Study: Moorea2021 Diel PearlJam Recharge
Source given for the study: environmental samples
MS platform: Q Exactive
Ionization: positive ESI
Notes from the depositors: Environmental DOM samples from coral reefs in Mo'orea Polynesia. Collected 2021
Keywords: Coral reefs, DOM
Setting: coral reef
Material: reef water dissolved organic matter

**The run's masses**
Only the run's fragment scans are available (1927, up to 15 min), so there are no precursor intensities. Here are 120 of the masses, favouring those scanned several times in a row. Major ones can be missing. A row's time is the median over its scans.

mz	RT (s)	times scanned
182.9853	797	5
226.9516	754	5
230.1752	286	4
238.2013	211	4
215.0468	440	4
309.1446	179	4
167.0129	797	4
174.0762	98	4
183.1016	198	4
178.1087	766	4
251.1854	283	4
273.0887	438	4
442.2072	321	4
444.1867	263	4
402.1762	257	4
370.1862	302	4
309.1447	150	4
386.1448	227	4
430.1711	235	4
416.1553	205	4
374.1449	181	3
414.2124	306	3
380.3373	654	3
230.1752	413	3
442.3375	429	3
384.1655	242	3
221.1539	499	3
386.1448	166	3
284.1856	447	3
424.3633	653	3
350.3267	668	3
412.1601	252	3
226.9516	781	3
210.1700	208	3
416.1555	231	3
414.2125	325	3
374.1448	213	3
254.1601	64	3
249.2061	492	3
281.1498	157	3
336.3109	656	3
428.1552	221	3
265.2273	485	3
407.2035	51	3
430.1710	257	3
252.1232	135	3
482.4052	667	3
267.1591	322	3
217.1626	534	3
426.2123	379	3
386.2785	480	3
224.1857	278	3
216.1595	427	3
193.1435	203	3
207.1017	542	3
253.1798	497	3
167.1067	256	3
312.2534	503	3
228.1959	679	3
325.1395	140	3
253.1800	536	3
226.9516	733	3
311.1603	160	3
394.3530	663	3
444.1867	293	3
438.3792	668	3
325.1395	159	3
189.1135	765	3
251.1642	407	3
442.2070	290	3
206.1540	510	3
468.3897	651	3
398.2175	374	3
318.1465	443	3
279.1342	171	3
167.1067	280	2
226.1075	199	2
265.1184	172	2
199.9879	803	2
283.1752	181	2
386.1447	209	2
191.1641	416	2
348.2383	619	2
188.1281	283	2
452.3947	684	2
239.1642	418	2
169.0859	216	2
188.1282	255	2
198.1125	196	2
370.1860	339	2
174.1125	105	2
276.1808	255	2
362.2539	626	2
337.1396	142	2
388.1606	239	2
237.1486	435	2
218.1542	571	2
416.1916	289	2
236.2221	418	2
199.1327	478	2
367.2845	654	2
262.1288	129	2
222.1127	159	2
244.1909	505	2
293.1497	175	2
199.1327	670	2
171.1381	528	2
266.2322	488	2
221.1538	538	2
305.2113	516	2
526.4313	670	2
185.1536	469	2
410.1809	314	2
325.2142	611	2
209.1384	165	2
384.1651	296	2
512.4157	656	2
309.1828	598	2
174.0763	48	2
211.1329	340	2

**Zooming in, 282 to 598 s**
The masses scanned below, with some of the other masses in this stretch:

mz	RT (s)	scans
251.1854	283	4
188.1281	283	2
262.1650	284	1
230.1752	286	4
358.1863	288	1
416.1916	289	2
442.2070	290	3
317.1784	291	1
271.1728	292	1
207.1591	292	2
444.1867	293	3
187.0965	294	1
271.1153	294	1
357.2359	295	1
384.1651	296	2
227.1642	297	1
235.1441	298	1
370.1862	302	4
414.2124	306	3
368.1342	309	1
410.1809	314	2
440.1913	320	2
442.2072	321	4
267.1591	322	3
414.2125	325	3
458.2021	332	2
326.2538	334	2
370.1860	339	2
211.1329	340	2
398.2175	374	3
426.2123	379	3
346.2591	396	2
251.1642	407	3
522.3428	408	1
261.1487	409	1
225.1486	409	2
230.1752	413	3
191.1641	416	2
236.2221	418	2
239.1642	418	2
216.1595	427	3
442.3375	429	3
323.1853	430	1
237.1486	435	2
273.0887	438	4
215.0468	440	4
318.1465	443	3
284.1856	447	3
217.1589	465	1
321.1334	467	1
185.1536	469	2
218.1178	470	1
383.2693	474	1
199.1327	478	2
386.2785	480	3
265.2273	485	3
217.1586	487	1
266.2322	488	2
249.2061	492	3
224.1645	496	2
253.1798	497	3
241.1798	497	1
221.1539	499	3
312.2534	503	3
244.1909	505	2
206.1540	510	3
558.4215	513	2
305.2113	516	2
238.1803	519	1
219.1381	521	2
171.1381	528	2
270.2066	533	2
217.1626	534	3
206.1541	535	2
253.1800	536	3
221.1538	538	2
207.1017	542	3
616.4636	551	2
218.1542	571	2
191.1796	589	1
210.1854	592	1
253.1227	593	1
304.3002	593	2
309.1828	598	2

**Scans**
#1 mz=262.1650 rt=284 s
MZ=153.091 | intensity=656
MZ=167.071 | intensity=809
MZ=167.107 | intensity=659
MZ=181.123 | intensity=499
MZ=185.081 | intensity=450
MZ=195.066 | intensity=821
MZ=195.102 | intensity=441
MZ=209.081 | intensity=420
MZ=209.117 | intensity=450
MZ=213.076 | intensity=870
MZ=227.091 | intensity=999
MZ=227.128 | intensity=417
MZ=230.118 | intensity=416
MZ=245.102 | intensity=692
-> Best ion formula, uncertain: C12H24NO5+. Confidence 0.84.
Peak formulas, by exact mass: 227.128 C12H19O4+ loss of H2O + NH3; 209.117 C12H17O3+ loss of 2 H2O + NH3; 195.102 C11H15O3+; 185.081 C9H13O4+; 181.123 C11H17O2+; 167.107 C10H15O2+; 167.071 C9H11O3+; 153.091 C9H13O2+

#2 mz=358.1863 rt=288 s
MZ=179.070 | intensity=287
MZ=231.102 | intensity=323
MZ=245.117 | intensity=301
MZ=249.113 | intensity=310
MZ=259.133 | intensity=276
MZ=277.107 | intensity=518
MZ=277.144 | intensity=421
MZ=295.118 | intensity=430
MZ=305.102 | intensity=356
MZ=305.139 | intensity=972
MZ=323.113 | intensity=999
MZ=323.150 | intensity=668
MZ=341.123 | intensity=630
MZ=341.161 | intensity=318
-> C17H28NO7+; most likely C17H24O7 as [M+NH4]+. No structure assigned. Confidence 0.90.
Peak formulas, by exact mass: 341.161 C17H25O7+ loss of NH3; 323.150 C17H23O6+ loss of H2O + NH3; 305.139 C17H21O5+ loss of 2 H2O + NH3; 295.118 C15H19O6+; 277.144 C16H21O4+; 277.107 C15H17O5+; 259.133 C16H19O3+; 249.113 C14H17O4+; 245.117 C15H17O3+; 231.102 C14H15O3+; 179.070 C10H11O3+

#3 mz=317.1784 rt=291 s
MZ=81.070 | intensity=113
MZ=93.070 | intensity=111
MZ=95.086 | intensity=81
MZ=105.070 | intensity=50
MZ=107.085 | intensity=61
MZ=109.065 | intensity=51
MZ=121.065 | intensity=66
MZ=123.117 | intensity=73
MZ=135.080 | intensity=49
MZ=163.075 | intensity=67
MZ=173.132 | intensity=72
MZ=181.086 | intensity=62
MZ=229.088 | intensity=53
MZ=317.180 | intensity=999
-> Low-mass fragments fit 173.132 C13H17+, 123.117 C9H15+, 109.065 C7H9O+, 107.085 C8H11+, 105.070 C8H9+, 95.086 C7H11+, 93.070 C7H9+, 81.070 C6H9+. Ranked ion formulas (unconfirmed): C16H29O4S+, score 0.30.

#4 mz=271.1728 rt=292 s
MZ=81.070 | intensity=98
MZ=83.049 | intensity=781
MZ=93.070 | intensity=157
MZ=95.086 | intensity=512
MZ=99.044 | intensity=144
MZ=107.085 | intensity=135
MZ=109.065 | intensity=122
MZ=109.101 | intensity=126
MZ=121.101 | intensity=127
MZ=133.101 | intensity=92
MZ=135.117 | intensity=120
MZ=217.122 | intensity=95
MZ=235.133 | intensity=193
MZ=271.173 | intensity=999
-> Ranked ion formulas (unconfirmed): C15H27O2S+, score 0.66. Under C15H27O2S+: fragments: 135.117 C10H15+, 133.101 C10H13+, 121.101 C9H13+, 109.101 C8H13+, 109.065 C7H9O+, 107.085 C8H11+, 99.044 C5H7O2+, 95.086 C7H11+, 93.070 C7H9+, 83.049 C5H7O+, 81.070 C6H9+.

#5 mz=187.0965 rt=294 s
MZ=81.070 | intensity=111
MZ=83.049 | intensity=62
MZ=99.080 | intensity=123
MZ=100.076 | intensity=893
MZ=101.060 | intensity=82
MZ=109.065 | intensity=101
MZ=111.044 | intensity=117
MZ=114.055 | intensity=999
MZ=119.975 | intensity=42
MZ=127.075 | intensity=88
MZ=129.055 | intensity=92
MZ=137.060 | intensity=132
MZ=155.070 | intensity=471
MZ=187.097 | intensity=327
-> The ion is C9H15O4+. This scan alone may not settle the call. Much of the strong signal is not assigned to this ion.

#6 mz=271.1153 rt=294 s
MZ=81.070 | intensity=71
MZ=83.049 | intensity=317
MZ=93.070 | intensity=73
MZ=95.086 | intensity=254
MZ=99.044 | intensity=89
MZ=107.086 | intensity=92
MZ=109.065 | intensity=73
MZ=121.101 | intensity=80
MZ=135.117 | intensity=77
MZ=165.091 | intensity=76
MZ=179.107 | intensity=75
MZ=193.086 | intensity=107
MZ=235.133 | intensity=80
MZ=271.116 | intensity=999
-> C11H20NaO6+; most likely C11H20O6 as [M+Na]+. No structure assigned. Another ion of the same compound would help confirm this. Confidence 0.90.
Peak formulas, by exact mass: 271.116 C11H20NaO6+ precursor; 193.086 C11H13O3+; 179.107 C11H15O2+; 165.091 C10H13O2+; 135.117 C10H15+; 121.101 C9H13+; 109.065 C7H9O+; 107.086 C8H11+; 99.044 C5H7O2+; 95.086 C7H11+; 93.070 C7H9+; 83.049 C5H7O+; 81.070 C6H9+

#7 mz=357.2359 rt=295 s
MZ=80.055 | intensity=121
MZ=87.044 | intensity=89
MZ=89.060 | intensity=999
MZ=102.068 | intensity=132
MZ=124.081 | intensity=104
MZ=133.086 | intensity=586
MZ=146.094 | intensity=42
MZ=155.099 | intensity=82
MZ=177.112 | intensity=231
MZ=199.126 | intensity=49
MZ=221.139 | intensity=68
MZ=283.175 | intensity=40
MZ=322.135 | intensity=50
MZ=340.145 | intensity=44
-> Low-mass fragments fit 133.086 C6H13O3+, 89.060 C4H9O2+, 87.044 C4H7O2+.

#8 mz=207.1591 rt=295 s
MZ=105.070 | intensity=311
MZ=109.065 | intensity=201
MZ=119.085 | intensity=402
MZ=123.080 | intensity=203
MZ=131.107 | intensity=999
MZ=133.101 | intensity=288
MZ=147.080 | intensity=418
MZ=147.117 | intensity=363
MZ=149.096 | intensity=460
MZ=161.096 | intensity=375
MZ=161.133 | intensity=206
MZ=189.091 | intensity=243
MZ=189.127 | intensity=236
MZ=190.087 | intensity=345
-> C10H23O4+; most likely C10H22O4 as [M+H]+. No structure assigned.

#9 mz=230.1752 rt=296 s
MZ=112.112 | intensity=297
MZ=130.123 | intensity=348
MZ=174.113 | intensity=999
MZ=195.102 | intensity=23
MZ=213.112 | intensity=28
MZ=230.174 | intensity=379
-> [M+H]+ of C12H23NO3, probably Icaridin, CCC(C)OC(=O)N1CCCCC1CCO. Confidence 0.81. Likely class: Piperidines.
Peak formulas, by exact mass: 230.174 C12H24NO3+ precursor; 174.113 C8H16NO3+ (*OC(=O)N1CCCCC1CCO); 130.123 C7H16NO+ (*N1CCCCC1CCO); 112.112 C7H14N+
Possible structures for C12H23NO3 [M+H]+ (probability): Icaridin, CCC(C)OC(=O)N1CCCCC1CCO 0.81; not listed 0.19

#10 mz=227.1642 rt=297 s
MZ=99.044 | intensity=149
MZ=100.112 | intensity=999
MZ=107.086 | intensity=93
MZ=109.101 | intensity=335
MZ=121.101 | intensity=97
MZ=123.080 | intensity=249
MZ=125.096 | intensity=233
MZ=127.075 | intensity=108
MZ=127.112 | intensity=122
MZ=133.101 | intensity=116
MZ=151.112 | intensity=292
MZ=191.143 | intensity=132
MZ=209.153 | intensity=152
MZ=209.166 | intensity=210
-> C13H23O3+; most likely C13H22O3 as [M+H]+. No structure assigned. Confidence 0.85.
Peak formulas, by exact mass: 191.143 C13H19O+ loss of 2 H2O; 151.112 C10H15O+ loss of C3H8O2; 133.101 C10H13+; 127.112 C8H15O+; 127.075 C7H11O2+; 125.096 C8H13O+; 123.080 C8H11O+; 121.101 C9H13+; 109.101 C8H13+; 107.086 C8H11+; 99.044 C5H7O2+
Possible structures for C13H22O3 [M+H]+ (probability): 6,6-dimethyl-2,5,10-undecanetrione, CC(=O)CCCC(C)(C)C(=O)CCC(C)=O 0.19; not listed 0.81

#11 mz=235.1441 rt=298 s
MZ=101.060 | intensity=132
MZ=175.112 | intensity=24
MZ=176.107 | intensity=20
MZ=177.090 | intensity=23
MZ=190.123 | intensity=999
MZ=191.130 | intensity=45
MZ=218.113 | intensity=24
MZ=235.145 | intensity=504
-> Level 3: related to the [M+H]+ ion of a known compound, NC(=O)CN1CC(c2ccccc2)CC1=O, with +CH4 (+16.0313 Da). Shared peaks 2, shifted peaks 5. That gives C13H18N2O2 ([M+H]+). The link is tentative.
Peak formulas, by exact mass: 235.145 C13H19N2O2+ precursor; 190.123 C12H16NO+ loss of CH3NO

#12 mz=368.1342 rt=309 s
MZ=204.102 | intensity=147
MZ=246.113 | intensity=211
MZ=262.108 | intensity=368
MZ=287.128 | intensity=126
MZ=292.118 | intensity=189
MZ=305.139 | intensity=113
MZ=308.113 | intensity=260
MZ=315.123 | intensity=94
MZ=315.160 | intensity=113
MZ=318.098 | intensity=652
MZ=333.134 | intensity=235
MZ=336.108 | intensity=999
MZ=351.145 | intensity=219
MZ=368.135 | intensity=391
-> Best ion formula, uncertain: C17H22NO8+. Confidence 0.88.
Peak formulas, by exact mass: 368.135 C17H22NO8+ precursor; 336.108 C16H18NO7+ loss of CH4O; 318.098 C16H16NO6+; 308.113 C15H18NO6+ loss of C2H4O2; 292.118 C15H18NO5+ loss of C2H4O3; 262.108 C14H16NO4+; 246.113 C14H16NO3+; 204.102 C12H14NO2+

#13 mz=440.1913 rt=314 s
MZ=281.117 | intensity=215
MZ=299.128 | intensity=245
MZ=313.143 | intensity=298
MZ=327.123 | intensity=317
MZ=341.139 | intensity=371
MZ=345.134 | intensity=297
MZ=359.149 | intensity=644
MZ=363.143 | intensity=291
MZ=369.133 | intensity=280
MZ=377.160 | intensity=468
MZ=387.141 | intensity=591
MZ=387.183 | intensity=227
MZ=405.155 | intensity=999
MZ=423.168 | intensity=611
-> C21H30NO9+; most likely C21H26O9 as [M+NH4]+. No structure assigned. Confidence 0.95.
Peak formulas, by exact mass: 405.155 C21H25O8+ loss of H2O + NH3; 377.160 C20H25O7+ loss of CH5NO2; 369.133 C21H21O6+; 363.143 C19H23O7+ loss of C2H7NO2; 359.149 C20H23O6+; 345.134 C19H21O6+; 341.139 C20H21O5+; 327.123 C19H19O5+; 313.143 C19H21O4+; 299.128 C18H19O4+; 281.117 C18H17O3+

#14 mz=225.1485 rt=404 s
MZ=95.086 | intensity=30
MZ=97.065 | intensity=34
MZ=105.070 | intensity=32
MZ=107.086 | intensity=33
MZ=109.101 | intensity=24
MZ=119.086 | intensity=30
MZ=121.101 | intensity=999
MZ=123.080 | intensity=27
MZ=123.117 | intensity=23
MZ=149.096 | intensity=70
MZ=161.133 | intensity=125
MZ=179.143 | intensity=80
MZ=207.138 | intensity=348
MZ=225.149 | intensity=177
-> Level 3: related to the [M+H]+ ion of 2-Methyl-3-methoxy-4-phenylbutyric acid, COC(Cc1ccccc1)C(C)C(=O)O, with +CH4 (+16.0313 Da). 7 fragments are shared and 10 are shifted. Likely C13H20O3, observed as [M+H]+. The scaffold is a hypothesis.
Peak formulas, by exact mass: 225.149 C13H21O3+ precursor; 207.138 C13H19O2+ loss of H2O; 179.143 C12H19O+ loss of CH2O2; 161.133 C12H17+ loss of CH2O2 + H2O; 149.096 C10H13O+ loss of C3H8O2; 123.117 C9H15+; 123.080 C8H11O+; 121.101 C9H13+; 119.086 C9H11+; 109.101 C8H13+; 107.086 C8H11+; 105.070 C8H9+; 95.086 C7H11+

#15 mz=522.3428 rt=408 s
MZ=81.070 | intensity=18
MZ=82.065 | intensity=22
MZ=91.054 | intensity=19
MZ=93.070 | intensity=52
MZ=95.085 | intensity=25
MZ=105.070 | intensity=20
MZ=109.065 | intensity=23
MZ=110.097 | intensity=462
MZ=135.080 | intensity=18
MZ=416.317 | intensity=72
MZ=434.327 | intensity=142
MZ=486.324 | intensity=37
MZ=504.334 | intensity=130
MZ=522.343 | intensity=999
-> The ion is C29H48NO7+. Confidence 0.99.
Peak formulas, by exact mass: 522.343 C29H48NO7+ precursor; 504.334 C29H46NO6+ loss of H2O; 434.327 C26H44NO4+ loss of C3H4O3; 416.317 C26H42NO3+; 110.097 C7H12N+; 109.065 C7H9O+; 105.070 C8H9+; 95.085 C7H11+; 93.070 C7H9+; 91.054 C7H7+; 82.065 C5H8N+

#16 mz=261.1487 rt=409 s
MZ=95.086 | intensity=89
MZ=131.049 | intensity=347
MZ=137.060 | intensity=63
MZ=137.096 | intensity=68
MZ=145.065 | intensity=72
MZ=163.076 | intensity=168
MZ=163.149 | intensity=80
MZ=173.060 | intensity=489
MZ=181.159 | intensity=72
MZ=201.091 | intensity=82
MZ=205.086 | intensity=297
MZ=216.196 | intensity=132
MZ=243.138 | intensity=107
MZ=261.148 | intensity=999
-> The ion is C16H21O3+. Confidence 1.00.
Peak formulas, by exact mass: 261.148 C16H21O3+ precursor; 243.138 C16H19O2+ loss of H2O; 205.086 C12H13O3+ loss of C4H8; 201.091 C13H13O2+ loss of C3H8O; 173.060 C11H9O2+ loss of C5H12O; 163.149 C12H19+ loss of C4H2O3; 163.076 C10H11O2+ loss of C6H10O; 145.065 C10H9O+; 137.096 C9H13O+; 137.060 C8H9O2+; 131.049 C9H7O+; 95.086 C7H11+

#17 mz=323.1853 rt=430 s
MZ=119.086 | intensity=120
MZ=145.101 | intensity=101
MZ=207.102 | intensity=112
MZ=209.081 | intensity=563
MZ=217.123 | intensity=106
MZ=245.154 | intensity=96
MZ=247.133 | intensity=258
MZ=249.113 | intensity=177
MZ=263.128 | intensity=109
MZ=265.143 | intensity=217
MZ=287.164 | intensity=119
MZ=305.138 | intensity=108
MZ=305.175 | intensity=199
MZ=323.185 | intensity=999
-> The ion is C18H27O5+. Confidence 1.00.
Peak formulas, by exact mass: 323.185 C18H27O5+ precursor; 305.175 C18H25O4+ loss of H2O; 287.164 C18H23O3+ loss of 2 H2O; 265.143 C15H21O4+ loss of C3H6O; 263.128 C15H19O4+ loss of C3H8O; 249.113 C14H17O4+ loss of C4H10O; 247.133 C15H19O3+ loss of C3H8O2; 245.154 C16H21O2+ loss of C2H6O3; 217.123 C14H17O2+; 209.081 C11H13O4+; 207.102 C12H15O3+; 145.101 C11H13+; 119.086 C9H11+

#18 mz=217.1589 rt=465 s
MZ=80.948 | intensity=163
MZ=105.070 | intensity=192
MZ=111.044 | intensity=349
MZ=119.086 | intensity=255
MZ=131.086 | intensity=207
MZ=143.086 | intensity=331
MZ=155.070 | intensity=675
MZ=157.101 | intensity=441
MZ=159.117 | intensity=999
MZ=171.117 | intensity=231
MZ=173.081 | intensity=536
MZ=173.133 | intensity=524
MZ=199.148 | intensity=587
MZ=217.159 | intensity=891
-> The ion is C15H21O+. Confidence 0.99.
Peak formulas, by exact mass: 217.159 C15H21O+ precursor; 199.148 C15H19+ loss of H2O; 173.133 C13H17+ loss of C2H4O; 171.117 C13H15+ loss of C2H6O; 159.117 C12H15+ loss of C3H6O; 157.101 C12H13+ loss of C3H8O; 143.086 C11H11+ loss of C4H10O; 131.086 C10H11+ loss of C5H10O; 119.086 C9H11+ loss of C6H10O; 105.070 C8H9+

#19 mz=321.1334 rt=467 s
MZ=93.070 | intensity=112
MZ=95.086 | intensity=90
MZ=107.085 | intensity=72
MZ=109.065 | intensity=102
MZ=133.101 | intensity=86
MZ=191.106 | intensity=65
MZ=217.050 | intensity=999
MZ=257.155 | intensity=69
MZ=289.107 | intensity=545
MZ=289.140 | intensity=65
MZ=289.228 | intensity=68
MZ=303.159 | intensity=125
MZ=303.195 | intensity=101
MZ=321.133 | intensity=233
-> C17H21O6+; most likely C17H20O6 as [M+H]+. No structure assigned. Confidence 0.93.
Peak formulas, by exact mass: 321.133 C17H21O6+ precursor; 289.107 C16H17O5+ loss of CH4O; 217.050 C12H9O4+; 191.106 C12H15O2+; 133.101 C10H13+; 109.065 C7H9O+; 107.085 C8H11+; 95.086 C7H11+; 93.070 C7H9+

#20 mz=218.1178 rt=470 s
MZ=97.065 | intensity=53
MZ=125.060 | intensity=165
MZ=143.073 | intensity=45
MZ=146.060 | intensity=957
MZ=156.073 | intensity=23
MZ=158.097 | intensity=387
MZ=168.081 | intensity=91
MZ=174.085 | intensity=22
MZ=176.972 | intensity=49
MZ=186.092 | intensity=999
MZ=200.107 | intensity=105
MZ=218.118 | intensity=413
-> C13H16NO2+; most likely C13H15NO2 as [M+H]+. No structure assigned. Confidence 0.77.
Peak formulas, by exact mass: 218.118 C13H16NO2+ precursor; 200.107 C13H14NO+ loss of H2O; 186.092 C12H12NO+ loss of CH4O; 168.081 C12H10N+; 158.097 C11H12N+ loss of C2H4O2; 146.060 C9H8NO+ loss of C4H8O; 125.060 C7H9O2+ loss of C6H7N; 97.065 C6H9O+

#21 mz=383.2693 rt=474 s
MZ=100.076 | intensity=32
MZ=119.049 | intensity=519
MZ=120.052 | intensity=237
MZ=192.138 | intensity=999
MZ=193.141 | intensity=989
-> The ion is C24H35N2O2+. Confidence 1.00. Likely class: Benzene and substituted derivatives.
Peak formulas, by exact mass: 192.138 C12H18NO+; 119.049 C8H7O+

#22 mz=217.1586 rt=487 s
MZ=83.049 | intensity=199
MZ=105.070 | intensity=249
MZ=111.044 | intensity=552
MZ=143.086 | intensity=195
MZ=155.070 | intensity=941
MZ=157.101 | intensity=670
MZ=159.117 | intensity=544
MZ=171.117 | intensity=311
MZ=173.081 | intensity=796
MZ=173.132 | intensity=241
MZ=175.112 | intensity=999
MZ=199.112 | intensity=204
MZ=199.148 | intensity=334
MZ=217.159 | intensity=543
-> The ion is C15H21O+. Confidence 0.99.
Peak formulas, by exact mass: 217.159 C15H21O+ precursor; 199.148 C15H19+ loss of H2O; 175.112 C12H15O+ loss of C3H6; 173.132 C13H17+ loss of C2H4O; 171.117 C13H15+ loss of C2H6O; 159.117 C12H15+ loss of C3H6O; 157.101 C12H13+ loss of C3H8O; 143.086 C11H11+ loss of C4H10O; 105.070 C8H9+; 83.049 C5H7O+

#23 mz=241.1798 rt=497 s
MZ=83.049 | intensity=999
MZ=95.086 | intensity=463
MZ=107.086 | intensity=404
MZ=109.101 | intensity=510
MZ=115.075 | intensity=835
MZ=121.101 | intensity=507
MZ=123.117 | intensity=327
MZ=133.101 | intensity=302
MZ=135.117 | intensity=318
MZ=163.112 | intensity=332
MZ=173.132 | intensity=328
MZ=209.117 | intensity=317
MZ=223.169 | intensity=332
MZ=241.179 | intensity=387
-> The ion is C14H25O3+. Confidence 0.97.
Peak formulas, by exact mass: 241.179 C14H25O3+ precursor; 223.169 C14H23O2+ loss of H2O; 173.132 C13H17+; 163.112 C11H15O+; 135.117 C10H15+; 123.117 C9H15+; 121.101 C9H13+; 115.075 C6H11O2+; 109.101 C8H13+; 107.086 C8H11+; 95.086 C7H11+; 83.049 C5H7O+

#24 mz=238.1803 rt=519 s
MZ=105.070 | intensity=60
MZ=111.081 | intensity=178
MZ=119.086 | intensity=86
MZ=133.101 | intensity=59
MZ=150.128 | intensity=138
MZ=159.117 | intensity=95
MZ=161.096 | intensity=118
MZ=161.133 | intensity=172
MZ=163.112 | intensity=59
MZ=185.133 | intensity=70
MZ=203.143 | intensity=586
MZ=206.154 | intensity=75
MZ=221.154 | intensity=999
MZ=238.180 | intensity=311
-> The ion is C14H24NO2+. Confidence 0.98.
Peak formulas, by exact mass: 238.180 C14H24NO2+ precursor; 221.154 C14H21O2+ loss of NH3; 206.154 C13H20NO+ loss of CH4O; 203.143 C14H19O+ loss of H2O + NH3; 185.133 C14H17+ loss of 2 H2O + NH3; 163.112 C11H15O+ loss of C3H9NO; 161.133 C12H17+ loss of C2H7NO2; 161.096 C11H13O+; 159.117 C12H15+; 150.128 C10H16N+ loss of C4H8O2; 133.101 C10H13+; 119.086 C9H11+; 111.081 C7H11O+; 105.070 C8H9+

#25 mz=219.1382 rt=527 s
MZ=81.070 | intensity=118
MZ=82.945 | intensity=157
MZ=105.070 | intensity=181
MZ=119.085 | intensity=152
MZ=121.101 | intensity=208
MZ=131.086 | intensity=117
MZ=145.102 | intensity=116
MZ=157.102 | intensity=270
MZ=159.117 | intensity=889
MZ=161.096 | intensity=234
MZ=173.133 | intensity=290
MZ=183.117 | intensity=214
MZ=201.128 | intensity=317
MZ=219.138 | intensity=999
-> The ion is C14H19O2+. Confidence 1.00.
Peak formulas, by exact mass: 219.138 C14H19O2+ precursor; 201.128 C14H17O+ loss of H2O; 183.117 C14H15+ loss of 2 H2O; 173.133 C13H17+ loss of CH2O2; 161.096 C11H13O+ loss of C3H6O; 159.117 C12H15+ loss of C2H4O2; 157.102 C12H13+ loss of C2H6O2; 145.102 C11H13+ loss of C3H6O2; 131.086 C10H11+ loss of C4H8O2; 121.101 C9H13+ loss of C5H6O2; 119.085 C9H11+; 105.070 C8H9+; 81.070 C6H9+

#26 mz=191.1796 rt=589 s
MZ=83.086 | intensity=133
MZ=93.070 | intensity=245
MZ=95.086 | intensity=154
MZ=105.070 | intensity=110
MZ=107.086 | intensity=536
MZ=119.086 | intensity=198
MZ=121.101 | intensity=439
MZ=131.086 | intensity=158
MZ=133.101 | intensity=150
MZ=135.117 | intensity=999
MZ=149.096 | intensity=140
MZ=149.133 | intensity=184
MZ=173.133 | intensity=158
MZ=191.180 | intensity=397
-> The ion is C14H23+. Confidence 1.00.
Peak formulas, by exact mass: 191.180 C14H23+ precursor; 149.133 C11H17+ loss of C3H6; 135.117 C10H15+ loss of C4H8; 133.101 C10H13+ loss of C4H10; 121.101 C9H13+ loss of C5H10; 119.086 C9H11+ loss of C5H12; 107.086 C8H11+ loss of C6H12; 105.070 C8H9+ loss of C6H14; 95.086 C7H11+ loss of C7H12; 93.070 C7H9+ loss of C7H14; 83.086 C6H11+

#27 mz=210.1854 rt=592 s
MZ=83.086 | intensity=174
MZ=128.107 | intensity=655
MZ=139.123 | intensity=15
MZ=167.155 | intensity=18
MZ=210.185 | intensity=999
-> C13H24NO+; most likely C13H23NO as [M+H]+. No structure assigned. Confidence 0.91.
Peak formulas, by exact mass: 210.185 C13H24NO+ precursor; 128.107 C7H14NO+ loss of C6H10; 83.086 C6H11+

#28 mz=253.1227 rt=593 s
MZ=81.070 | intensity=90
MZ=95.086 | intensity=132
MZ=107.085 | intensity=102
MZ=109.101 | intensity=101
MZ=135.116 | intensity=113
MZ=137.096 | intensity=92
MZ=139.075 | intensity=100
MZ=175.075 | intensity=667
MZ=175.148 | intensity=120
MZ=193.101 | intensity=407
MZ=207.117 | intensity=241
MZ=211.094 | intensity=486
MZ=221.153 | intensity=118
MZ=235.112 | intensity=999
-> The ion is C17H17O2+. Confidence 1.00.
Peak formulas, by exact mass: 235.112 C17H15O+ loss of H2O; 207.117 C16H15+ loss of CH2O2; 193.101 C15H13+ loss of C2H4O2; 175.075 C11H11O2+ loss of C6H6; 139.075 C8H11O2+; 137.096 C9H13O+; 107.085 C8H11+; 95.086 C7H11+; 81.070 C6H9+

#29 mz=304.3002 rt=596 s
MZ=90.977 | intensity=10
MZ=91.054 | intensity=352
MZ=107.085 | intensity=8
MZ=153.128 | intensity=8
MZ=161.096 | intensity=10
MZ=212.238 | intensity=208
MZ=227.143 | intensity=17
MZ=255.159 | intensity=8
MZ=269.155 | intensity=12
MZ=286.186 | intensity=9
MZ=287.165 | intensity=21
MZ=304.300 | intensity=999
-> [M]+ of C21H38N: Benzododecinium, CCCCCCCCCCCC[N+](C)(C)Cc1ccccc1, or an isomer much like it. Confidence 0.95. Likely class: Benzene and substituted derivatives.
Peak formulas, by exact mass: 304.300 C21H38N+ precursor; 212.238 C14H30N+ loss of C7H8; 91.054 C7H7+

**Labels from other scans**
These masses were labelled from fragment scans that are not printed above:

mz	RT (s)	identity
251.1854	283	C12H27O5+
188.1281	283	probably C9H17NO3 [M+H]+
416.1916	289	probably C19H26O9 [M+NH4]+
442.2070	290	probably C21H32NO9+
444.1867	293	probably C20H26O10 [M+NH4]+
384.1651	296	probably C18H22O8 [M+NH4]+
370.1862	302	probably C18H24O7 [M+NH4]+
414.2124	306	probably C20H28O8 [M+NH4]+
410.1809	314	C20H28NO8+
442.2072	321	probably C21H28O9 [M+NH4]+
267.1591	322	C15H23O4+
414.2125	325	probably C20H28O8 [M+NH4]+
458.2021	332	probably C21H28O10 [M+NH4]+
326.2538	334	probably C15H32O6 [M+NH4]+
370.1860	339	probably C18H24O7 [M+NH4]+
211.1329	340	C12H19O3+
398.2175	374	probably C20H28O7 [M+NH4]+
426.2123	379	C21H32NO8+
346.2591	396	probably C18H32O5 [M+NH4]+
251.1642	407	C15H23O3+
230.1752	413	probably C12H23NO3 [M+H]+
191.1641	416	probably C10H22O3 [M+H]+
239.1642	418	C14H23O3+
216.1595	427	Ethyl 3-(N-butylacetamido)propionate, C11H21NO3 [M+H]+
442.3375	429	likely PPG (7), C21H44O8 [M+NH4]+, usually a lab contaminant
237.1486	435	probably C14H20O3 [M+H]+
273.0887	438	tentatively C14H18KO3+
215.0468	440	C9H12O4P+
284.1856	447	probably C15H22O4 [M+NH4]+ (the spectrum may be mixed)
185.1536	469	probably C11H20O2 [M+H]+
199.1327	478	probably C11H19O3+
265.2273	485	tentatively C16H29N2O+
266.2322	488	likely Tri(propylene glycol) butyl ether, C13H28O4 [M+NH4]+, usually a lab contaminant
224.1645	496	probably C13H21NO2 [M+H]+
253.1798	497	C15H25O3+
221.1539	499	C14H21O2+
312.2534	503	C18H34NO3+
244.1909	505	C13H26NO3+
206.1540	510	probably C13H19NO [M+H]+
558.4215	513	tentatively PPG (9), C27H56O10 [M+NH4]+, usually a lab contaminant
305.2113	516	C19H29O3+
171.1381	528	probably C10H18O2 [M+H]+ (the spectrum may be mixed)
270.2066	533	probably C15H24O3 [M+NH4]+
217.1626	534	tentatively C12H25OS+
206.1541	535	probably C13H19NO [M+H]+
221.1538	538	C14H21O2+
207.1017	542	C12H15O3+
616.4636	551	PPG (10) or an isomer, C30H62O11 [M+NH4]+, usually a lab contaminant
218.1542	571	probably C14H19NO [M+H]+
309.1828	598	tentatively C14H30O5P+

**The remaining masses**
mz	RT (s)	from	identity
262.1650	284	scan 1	tentatively C12H24NO5+
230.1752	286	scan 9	likely Icaridin, C12H23NO3 [M+H]+
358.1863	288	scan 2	probably C17H24O7 [M+NH4]+
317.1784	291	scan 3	unassigned
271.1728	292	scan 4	unassigned
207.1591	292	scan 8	probably C10H22O4 [M+H]+
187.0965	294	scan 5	probably C9H15O4+ (the spectrum may be mixed)
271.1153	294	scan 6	probably C11H20O6 [M+Na]+
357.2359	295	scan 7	unassigned
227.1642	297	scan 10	probably C13H22O3 [M+H]+
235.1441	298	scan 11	probably C13H18N2O2 [M+H]+
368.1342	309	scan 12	tentatively C17H22NO8+
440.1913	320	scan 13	probably C21H26O9 [M+NH4]+
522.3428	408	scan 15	C29H48NO7+
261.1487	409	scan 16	C16H21O3+
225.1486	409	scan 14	probably C13H20O3 [M+H]+
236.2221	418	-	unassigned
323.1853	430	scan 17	C18H27O5+
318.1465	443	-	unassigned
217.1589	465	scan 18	C15H21O+
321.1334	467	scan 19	probably C17H20O6 [M+H]+
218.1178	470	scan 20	probably C13H15NO2 [M+H]+
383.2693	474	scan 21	C24H35N2O2+
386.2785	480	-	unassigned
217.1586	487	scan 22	C15H21O+
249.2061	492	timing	probably [M+H]+ of the molecule that gives 266.2322 (likely Tri(propylene glycol) butyl ether), usually a lab contaminant
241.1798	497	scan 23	C14H25O3+
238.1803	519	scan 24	C14H24NO2+
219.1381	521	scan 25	C14H19O2+
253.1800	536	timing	probably [M+H]+ of the molecule that gives 270.2066 (C15H24O3)
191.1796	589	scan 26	C14H23+
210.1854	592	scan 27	probably C13H23NO [M+H]+
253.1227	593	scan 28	C17H17O2+
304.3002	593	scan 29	Benzododecinium or an isomer, C21H38N [M]+, usually a lab contaminant

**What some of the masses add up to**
- At 488 s, 2 masses probably come from one molecule, likely Tri(propylene glycol) butyl ether (C13H28O4), usually a lab contaminant: 266.2322 [M+NH4]+ and 249.2061 [M+H]+.
- At 533 s, 2 masses probably come from one molecule, C15H24O3: 270.2066 [M+NH4]+ and 253.1800 [M+H]+.